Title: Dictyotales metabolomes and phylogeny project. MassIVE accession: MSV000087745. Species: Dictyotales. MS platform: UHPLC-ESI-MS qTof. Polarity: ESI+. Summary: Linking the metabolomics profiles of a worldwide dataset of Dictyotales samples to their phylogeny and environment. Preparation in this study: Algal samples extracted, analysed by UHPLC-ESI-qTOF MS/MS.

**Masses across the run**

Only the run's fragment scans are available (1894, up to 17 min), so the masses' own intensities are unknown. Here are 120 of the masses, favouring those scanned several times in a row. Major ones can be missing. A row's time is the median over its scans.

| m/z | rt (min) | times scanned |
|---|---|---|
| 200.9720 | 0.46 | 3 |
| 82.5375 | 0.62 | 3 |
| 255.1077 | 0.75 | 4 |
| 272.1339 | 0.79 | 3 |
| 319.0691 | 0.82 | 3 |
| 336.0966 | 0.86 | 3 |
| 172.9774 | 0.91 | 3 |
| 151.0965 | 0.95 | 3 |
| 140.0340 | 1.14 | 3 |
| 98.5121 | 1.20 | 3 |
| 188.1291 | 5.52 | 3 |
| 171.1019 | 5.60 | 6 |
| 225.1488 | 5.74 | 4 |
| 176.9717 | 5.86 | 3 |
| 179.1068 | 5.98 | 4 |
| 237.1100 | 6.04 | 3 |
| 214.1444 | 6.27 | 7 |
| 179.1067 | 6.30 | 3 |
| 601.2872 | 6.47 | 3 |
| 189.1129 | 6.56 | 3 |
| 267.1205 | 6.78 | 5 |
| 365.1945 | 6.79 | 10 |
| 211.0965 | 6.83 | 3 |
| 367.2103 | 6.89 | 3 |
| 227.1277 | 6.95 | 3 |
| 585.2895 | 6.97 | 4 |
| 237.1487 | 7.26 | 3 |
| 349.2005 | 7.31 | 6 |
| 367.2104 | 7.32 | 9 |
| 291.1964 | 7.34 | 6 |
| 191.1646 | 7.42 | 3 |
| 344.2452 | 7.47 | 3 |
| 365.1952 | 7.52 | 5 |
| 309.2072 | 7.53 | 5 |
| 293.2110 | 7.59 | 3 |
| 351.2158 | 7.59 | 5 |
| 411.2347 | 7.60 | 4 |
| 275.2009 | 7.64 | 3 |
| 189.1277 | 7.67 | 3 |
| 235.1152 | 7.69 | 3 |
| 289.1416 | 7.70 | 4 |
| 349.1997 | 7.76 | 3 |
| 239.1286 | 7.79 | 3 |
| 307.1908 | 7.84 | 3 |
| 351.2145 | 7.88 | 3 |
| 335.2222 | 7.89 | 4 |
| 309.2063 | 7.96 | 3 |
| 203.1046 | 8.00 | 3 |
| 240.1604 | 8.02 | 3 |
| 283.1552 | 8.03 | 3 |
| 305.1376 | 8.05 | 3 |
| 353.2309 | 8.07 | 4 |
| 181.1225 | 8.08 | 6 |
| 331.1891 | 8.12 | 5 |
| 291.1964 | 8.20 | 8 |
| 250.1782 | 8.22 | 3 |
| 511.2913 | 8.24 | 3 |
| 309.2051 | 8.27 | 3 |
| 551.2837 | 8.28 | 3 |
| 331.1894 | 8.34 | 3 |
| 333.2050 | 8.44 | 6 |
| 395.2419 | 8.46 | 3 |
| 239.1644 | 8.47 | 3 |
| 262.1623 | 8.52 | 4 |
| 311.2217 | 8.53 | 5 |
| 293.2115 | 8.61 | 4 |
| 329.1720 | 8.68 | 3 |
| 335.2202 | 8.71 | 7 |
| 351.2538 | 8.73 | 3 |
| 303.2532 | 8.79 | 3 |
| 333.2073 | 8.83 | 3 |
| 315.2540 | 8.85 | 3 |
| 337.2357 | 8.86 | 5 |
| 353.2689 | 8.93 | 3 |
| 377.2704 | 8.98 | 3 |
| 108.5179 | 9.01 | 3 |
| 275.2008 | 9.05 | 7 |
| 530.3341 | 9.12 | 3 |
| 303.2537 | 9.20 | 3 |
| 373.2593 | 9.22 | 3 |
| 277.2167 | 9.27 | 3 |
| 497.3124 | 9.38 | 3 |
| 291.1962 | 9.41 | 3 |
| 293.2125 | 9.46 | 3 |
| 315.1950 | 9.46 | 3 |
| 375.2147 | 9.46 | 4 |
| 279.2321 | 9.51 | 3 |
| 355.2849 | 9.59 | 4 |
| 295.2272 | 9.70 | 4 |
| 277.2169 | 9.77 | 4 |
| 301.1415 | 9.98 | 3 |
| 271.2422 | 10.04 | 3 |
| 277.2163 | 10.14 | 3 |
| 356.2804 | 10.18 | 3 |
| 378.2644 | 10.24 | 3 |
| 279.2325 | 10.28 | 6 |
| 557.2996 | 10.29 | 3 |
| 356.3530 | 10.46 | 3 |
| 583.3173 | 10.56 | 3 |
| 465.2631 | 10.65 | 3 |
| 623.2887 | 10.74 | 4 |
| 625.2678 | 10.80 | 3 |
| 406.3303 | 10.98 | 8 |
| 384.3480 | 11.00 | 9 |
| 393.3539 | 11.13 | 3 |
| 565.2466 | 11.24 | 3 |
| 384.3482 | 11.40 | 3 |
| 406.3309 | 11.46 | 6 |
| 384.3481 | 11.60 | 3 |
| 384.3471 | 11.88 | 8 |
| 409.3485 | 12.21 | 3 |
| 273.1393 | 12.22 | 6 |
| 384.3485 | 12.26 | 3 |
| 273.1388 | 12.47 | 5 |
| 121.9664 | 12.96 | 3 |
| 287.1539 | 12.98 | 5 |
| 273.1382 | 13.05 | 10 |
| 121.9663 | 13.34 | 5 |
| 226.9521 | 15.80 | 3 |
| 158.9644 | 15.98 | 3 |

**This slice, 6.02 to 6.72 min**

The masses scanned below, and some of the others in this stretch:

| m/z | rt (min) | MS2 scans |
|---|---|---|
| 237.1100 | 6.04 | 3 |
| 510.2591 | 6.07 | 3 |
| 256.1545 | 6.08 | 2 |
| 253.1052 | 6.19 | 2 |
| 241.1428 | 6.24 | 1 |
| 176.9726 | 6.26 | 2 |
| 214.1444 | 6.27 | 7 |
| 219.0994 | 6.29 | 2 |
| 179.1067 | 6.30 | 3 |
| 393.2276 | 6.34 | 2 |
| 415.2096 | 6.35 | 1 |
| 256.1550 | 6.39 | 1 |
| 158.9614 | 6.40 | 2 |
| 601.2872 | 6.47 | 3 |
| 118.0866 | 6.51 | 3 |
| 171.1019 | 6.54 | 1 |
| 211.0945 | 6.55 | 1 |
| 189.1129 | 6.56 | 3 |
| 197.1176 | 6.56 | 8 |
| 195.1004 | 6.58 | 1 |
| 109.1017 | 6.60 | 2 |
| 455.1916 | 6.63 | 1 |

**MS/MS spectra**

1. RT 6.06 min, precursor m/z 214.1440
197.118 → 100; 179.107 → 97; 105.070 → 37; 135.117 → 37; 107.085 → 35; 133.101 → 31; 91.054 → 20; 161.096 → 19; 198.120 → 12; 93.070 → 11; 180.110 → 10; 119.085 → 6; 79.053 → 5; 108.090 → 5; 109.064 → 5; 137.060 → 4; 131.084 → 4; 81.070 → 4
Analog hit: Homoanatoxin-a | CCC(=O)C1=CCCC2CCC1N2 | [M+H]+ | delta +34.0055 | +H2O2. Formula C11H19NO3, [M+H]+. The link is tentative.
Peak formulas, by exact mass: 81.070: C6H9+; 91.054: C7H7+; 93.070: C7H9+; 105.070: C8H9+; 107.085: C8H11+; 119.085: C9H11+; 135.117: C10H15+ loss of CH5NO3; 179.107: C11H15O2+ loss of H2O + NH3; 197.118: C11H17O3+ loss of NH3

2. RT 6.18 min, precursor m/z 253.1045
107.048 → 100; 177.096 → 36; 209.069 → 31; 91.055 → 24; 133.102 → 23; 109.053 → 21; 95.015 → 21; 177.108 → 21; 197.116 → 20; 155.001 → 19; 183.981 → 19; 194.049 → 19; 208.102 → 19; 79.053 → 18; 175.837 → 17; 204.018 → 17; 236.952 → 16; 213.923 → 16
Losses from the precursor: C6H10O4 to 107.048. No confident formula. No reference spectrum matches.

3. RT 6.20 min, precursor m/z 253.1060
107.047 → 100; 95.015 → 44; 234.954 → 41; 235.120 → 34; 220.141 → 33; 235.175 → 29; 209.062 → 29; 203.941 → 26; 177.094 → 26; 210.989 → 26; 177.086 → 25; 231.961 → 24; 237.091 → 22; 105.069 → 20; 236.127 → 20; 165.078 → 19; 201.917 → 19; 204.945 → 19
No confident formula. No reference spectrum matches.

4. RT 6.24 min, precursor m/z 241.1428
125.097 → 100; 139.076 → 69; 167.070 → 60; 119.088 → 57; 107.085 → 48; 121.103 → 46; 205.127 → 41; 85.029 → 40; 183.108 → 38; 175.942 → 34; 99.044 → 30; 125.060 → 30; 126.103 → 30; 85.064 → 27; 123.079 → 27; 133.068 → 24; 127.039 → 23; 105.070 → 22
Low-mass fragments fit 127.039 C6H7O3+, 125.060 C7H9O2+, 107.085 C8H11+, 105.070 C8H9+, 99.044 C5H7O2+, 85.029 C4H5O2+. No confident formula. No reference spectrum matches.

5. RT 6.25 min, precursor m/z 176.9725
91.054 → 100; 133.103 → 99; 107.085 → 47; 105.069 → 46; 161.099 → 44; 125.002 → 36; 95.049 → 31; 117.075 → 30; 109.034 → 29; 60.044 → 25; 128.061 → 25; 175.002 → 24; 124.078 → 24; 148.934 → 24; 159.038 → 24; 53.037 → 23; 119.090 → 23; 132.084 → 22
No confident formula. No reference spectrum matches.

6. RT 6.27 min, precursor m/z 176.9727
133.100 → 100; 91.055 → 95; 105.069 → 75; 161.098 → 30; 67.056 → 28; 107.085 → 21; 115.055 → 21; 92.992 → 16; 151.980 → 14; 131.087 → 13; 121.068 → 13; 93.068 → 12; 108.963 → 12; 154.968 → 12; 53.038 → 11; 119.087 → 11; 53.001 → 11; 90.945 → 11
No confident formula. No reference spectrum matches.

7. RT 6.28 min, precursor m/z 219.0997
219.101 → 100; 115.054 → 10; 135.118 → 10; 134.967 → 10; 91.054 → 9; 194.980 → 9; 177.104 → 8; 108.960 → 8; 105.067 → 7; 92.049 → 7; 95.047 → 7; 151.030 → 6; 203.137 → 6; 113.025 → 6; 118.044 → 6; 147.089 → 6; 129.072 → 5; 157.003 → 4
Ion formula C11H16NaO3+; adduct and structure open. Another ion of the same compound would help confirm this.

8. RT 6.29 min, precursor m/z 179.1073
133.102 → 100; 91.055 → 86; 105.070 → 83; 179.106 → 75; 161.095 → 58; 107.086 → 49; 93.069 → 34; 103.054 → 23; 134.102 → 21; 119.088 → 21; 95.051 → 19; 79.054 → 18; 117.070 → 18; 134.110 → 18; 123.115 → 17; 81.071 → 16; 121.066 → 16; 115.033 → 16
Losses from the precursor: CH2O2 to 133.102. Candidate ion formulas, none certain: C11H15O2+ 0.87. Top candidate: [M+H]+ of C11H14O2. If C11H15O2+: assigned product ions: 133.102 C10H13+, 121.066 C8H9O+, 117.070 C9H9+, 107.086 C8H11+, 105.070 C8H9+, 103.054 C8H7+, 93.069 C7H9+, 91.055 C7H7+, 79.054 C6H7+. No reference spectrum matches.

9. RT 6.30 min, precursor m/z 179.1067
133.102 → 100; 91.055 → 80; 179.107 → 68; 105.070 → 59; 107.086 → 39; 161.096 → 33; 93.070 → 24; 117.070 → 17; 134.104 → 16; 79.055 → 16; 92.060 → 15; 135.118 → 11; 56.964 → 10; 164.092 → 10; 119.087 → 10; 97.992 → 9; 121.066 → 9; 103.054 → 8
Ion C11H15O2+, likely [M+H]+ of C11H14O2; structure open. (p = 0.85).
Peak formulas, by exact mass: 79.055: C6H7+; 91.055: C7H7+ loss of C4H8O2; 93.070: C7H9+ loss of C4H6O2; 103.054: C8H7+ loss of C3H8O2; 105.070: C8H9+ loss of C3H6O2; 107.086: C8H11+ loss of C3H4O2; 117.070: C9H9+ loss of C2H6O2; 133.102: C10H13+ loss of CH2O2; 135.118: C10H15+ loss of CO2; 161.096: C11H13O+ loss of H2O; 179.107: C11H15O2+ (precursor)

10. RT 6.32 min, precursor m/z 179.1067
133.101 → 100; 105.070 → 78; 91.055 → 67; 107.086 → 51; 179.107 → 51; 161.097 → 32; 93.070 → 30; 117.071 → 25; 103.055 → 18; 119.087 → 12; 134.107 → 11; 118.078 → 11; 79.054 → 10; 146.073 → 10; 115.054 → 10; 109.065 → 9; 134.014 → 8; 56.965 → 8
Ion formula C11H15O2+; adduct and structure open. (p = 1.00).
Peak formulas, by exact mass: 79.054: C6H7+; 91.055: C7H7+ loss of C4H8O2; 93.070: C7H9+ loss of C4H6O2; 103.055: C8H7+ loss of C3H8O2; 105.070: C8H9+ loss of C3H6O2; 107.086: C8H11+ loss of C3H4O2; 109.065: C7H9O+ loss of C4H6O; 115.054: C9H7+; 117.071: C9H9+ loss of C2H6O2; 118.078: C9H10+•; 133.101: C10H13+ loss of CH2O2; 146.073: C10H10O+•; 161.097: C11H13O+ loss of H2O; 179.107: C11H15O2+ (precursor)

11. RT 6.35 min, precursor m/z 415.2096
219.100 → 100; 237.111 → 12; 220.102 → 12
Ion formula C22H32NaO6+; adduct and structure open. (p = 0.98).
Peak formulas, by exact mass: 219.100: C11H16NaO3+; 237.111: C13H17O4+

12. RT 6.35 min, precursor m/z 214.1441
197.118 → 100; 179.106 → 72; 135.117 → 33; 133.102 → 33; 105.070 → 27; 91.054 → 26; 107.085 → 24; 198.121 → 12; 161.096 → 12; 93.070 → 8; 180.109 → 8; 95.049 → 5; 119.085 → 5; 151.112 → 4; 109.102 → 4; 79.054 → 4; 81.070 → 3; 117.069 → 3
[M+NH4]+ of C11H16O3, probably Loliolide, CC1(C)CC(O)CC2(C)OC(=O)C=C12. (p = 0.73).
Peak formulas, by exact mass: 91.054: C7H7+; 93.070: C7H9+; 95.049: C6H7O+; 105.070: C8H9+; 107.085: C8H11+; 109.102: C8H13+; 119.085: C9H11+; 133.102: C10H13+; 135.117: C10H15+ loss of CH5NO3; 151.112: C10H15O+ loss of CH5NO2; 161.096: C11H13O+ loss of 2 H2O + NH3; 179.106: C11H15O2+ loss of H2O + NH3; 197.118: C11H17O3+ loss of NH3
Candidates for C11H16O3 [M+NH4]+, with the chance of each: Loliolide, CC1(C)CC(O)CC2(C)OC(=O)C=C12, p=0.73; 8-hydroxy-5,5-dimethyl-4-oxatricyclo[5.2.1.02,6]decan-3-one, CC1(C)OC(=O)C2C3CC(O)C(C3)C21, p=0.07; none of these, p=0.20

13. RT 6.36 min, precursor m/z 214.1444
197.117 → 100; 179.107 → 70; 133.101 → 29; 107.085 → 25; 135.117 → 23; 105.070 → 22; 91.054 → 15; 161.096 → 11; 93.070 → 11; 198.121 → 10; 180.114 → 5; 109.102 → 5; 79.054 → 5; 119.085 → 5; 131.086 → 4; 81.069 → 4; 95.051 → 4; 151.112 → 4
[M+NH4]+ of C11H16O3, probably Loliolide, CC1(C)CC(O)CC2(C)OC(=O)C=C12. (p = 0.73).
Peak formulas, by exact mass: 79.054: C6H7+; 81.069: C6H9+; 91.054: C7H7+; 93.070: C7H9+; 105.070: C8H9+; 107.085: C8H11+; 109.102: C8H13+; 119.085: C9H11+; 131.086: C10H11+; 133.101: C10H13+; 135.117: C10H15+ loss of CH5NO3; 161.096: C11H13O+ loss of 2 H2O + NH3; 179.107: C11H15O2+ loss of H2O + NH3; 197.117: C11H17O3+ loss of NH3
Candidates for C11H16O3 [M+NH4]+, with the chance of each: Loliolide, CC1(C)CC(O)CC2(C)OC(=O)C=C12, p=0.73; 8-hydroxy-5,5-dimethyl-4-oxatricyclo[5.2.1.02,6]decan-3-one, CC1(C)OC(=O)C2C3CC(O)C(C3)C21, p=0.07; none of these, p=0.20

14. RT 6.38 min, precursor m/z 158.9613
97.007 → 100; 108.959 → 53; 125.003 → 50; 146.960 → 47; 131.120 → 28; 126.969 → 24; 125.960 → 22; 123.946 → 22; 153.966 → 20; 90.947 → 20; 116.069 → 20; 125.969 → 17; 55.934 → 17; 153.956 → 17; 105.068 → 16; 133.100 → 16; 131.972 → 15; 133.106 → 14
Likely salt cluster ion. A better scan would help confirm this. (p = 0.78)

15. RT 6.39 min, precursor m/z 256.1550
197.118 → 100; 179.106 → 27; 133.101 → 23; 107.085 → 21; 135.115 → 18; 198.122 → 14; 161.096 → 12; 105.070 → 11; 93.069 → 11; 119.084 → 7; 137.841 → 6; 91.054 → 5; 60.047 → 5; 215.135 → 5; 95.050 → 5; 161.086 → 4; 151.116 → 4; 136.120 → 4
Ion C13H22NO4+, likely [M+NH4]+ of C13H18O4; structure open. (p = 0.72).
Peak formulas, by exact mass: 91.054: C7H7+; 93.069: C7H9+; 95.050: C6H7O+; 105.070: C8H9+; 107.085: C8H11+; 133.101: C10H13+; 161.096: C11H13O+; 179.106: C11H15O2+ loss of C2H7NO2; 197.118: C11H17O3+ loss of C2H5NO

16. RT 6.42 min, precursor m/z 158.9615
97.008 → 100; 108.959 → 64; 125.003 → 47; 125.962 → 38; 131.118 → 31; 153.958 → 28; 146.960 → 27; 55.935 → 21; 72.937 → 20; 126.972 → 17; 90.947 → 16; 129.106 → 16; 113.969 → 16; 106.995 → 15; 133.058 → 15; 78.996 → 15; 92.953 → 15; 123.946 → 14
Likely salt cluster ion. (p = 0.80)

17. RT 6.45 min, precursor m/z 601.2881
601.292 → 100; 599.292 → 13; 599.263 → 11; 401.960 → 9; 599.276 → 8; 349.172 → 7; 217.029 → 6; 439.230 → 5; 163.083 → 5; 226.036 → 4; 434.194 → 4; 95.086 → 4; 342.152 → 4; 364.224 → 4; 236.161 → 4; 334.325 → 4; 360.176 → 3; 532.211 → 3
Low-mass fragments fit 95.086 C7H11+. No confident formula. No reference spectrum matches.

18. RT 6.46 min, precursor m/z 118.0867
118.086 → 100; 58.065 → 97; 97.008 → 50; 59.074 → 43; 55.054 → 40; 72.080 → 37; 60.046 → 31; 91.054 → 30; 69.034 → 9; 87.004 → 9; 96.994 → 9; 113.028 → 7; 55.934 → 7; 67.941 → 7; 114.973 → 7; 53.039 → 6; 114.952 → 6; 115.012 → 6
Ion formula C5H12NO2+; adduct and structure open.

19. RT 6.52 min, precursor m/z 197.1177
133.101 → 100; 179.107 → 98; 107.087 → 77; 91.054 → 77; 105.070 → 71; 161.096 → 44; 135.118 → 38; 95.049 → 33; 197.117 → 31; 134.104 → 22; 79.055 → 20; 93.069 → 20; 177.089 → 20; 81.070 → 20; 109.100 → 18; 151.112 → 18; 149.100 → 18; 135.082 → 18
[M+H]+ of C11H16O3, probably Loliolide, CC1(C)CC(O)CC2(C)OC(=O)C=C12. (p = 0.85).
Peak formulas, by exact mass: 79.055: C6H7+; 81.070: C6H9+; 91.054: C7H7+; 93.069: C7H9+; 95.049: C6H7O+; 105.070: C8H9+ loss of C3H8O3; 133.101: C10H13+ loss of CH2O2 + H2O; 151.112: C10H15O+ loss of CH2O2; 161.096: C11H13O+ loss of 2 H2O; 179.107: C11H15O2+ loss of H2O; 197.117: C11H17O3+ (precursor)
Candidates for C11H16O3 [M+H]+, with the chance of each: Loliolide, CC1(C)CC(O)CC2(C)OC(=O)C=C12, p=0.85; none of these, p=0.15

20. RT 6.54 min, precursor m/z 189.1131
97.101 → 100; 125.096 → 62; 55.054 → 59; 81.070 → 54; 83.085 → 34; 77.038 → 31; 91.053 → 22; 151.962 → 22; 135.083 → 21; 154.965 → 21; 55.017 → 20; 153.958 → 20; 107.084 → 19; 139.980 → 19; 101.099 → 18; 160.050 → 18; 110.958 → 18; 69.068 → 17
Ion formula probably C9H17O4+. A better scan would help confirm this.

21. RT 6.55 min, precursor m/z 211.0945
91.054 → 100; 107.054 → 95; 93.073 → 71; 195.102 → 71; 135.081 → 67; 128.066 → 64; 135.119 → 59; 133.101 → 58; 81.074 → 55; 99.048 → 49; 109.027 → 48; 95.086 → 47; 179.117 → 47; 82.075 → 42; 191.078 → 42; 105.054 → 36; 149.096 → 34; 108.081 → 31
Ion formula probably C9H16NaO4+. Another ion of the same compound would help confirm this. Some main peaks are unassigned, so the spectrum may be mixed.

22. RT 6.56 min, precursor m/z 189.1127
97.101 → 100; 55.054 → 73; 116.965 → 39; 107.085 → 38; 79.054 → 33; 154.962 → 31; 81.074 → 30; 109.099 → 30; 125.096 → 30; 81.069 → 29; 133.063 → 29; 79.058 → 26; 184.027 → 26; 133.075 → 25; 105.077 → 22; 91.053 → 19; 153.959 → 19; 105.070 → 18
Ion C9H17O4+, likely [M+H]+ of C9H16O4; structure open. Some main peaks are unassigned, so the spectrum may be mixed.

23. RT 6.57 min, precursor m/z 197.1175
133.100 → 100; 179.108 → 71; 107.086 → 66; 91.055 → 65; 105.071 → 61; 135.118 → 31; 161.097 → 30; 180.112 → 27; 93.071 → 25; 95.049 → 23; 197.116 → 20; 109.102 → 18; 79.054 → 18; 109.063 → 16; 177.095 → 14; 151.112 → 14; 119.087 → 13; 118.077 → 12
[M+H]+ of C11H16O3, probably Loliolide, CC1(C)CC(O)CC2(C)OC(=O)C=C12. (p = 0.86).
Peak formulas, by exact mass: 79.054: C6H7+; 91.055: C7H7+; 95.049: C6H7O+; 105.071: C8H9+ loss of C3H8O3; 107.086: C8H11+ loss of C3H6O3; 109.102: C8H13+ loss of C3H4O3; 118.077: C9H10+•; 133.100: C10H13+ loss of CH2O2 + H2O; 135.118: C10H15+ loss of CH2O3; 151.112: C10H15O+ loss of CH2O2; 161.097: C11H13O+ loss of 2 H2O; 179.108: C11H15O2+ loss of H2O; 197.116: C11H17O3+ (precursor)
Candidates for C11H16O3 [M+H]+, with the chance of each: Loliolide, CC1(C)CC(O)CC2(C)OC(=O)C=C12, p=0.86; none of these, p=0.14

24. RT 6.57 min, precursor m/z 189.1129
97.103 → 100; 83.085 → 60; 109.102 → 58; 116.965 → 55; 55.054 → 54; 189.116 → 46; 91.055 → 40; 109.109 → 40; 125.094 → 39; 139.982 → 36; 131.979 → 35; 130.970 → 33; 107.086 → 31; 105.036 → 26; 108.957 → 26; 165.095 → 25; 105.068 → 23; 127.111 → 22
Ion formula probably C9H17O4+. Some main peaks are unassigned, so the spectrum may be mixed.

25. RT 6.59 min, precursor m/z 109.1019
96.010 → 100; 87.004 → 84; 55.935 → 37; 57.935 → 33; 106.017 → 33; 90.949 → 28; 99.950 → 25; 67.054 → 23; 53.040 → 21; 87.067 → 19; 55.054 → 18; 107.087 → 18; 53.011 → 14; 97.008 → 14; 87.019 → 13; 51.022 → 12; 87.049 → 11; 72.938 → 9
Losses from the precursor: C4H8 to 53.040. Low-mass fragments fit 67.054 C5H7+, 55.054 C4H7+. No confident formula. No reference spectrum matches.

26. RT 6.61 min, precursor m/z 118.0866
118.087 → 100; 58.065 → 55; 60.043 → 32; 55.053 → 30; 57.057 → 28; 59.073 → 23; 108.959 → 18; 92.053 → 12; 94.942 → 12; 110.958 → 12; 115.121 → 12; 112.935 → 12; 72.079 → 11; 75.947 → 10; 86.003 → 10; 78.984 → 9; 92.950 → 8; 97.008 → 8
Ion formula probably C5H12NO2+.

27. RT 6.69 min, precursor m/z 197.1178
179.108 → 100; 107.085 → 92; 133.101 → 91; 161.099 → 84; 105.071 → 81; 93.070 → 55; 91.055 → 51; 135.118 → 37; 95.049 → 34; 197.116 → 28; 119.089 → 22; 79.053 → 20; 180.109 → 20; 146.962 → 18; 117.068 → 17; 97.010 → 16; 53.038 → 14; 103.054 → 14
[M+H]+ of C11H16O3, probably Loliolide, CC1(C)CC(O)CC2(C)OC(=O)C=C12. A better scan would help confirm this. (p = 0.82).
Peak formulas, by exact mass: 53.038: C4H5+; 91.055: C7H7+; 93.070: C7H9+; 95.049: C6H7O+; 103.054: C8H7+; 105.071: C8H9+ loss of C3H8O3; 133.101: C10H13+ loss of CH2O2 + H2O; 135.118: C10H15+ loss of CH2O3; 179.108: C11H15O2+ loss of H2O; 197.116: C11H17O3+ (precursor)
Candidates for C11H16O3 [M+H]+, with the chance of each: Loliolide, CC1(C)CC(O)CC2(C)OC(=O)C=C12, p=0.82; none of these, p=0.18

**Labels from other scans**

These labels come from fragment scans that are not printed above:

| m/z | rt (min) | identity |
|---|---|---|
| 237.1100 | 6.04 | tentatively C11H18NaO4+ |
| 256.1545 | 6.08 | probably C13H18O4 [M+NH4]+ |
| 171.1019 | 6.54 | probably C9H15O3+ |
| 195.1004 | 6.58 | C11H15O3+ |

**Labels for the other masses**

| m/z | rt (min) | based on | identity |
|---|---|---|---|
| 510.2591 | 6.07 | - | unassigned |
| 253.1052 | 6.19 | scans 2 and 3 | unassigned |
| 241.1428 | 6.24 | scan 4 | unassigned |
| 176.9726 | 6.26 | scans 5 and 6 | unassigned |
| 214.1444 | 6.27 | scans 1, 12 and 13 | likely Loliolide, C11H16O3 [M+NH4]+ |
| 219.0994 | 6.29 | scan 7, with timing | probably [M+Na]+ of the molecule that gives 214.1444 (likely Loliolide) |
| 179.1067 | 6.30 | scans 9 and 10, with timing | probably [M+H-H2O]+ of the molecule that gives 214.1444 (likely Loliolide) |
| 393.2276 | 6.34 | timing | probably [2M+H]+ of the molecule that gives 214.1444 (likely Loliolide) |
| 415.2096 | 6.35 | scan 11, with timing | probably [2M+Na]+ of the molecule that gives 214.1444 (likely Loliolide) |
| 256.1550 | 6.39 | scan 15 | probably C13H18O4 [M+NH4]+ |
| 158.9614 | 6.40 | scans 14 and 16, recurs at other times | probably a salt cluster ion (perhaps background, or a peak's tail) |
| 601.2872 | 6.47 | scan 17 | unassigned |
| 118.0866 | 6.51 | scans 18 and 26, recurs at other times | probably C5H12NO2+ (perhaps background, or a peak's tail) |
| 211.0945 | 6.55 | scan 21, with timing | probably [M+Na]+ of the molecule that gives 189.1129 (C9H16O4) |
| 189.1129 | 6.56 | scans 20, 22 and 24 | probably C9H16O4 [M+H]+ (the spectrum may be mixed) |
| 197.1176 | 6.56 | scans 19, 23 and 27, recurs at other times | likely Loliolide, C11H16O3 [M+H]+ (perhaps background, or a peak's tail) |
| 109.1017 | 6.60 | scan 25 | unassigned |
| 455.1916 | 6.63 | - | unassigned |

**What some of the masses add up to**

- At 6.27 min, 5 masses probably come from one molecule, likely Loliolide (C11H16O3): 214.1444 [M+NH4]+, 219.0994 [M+Na]+, 179.1067 [M+H-H2O]+, 393.2276 [2M+H]+ and 415.2096 [2M+Na]+.
- At 6.56 min, 2 masses probably come from one molecule, C9H16O4: 189.1129 [M+H]+ and 211.0945 [M+Na]+.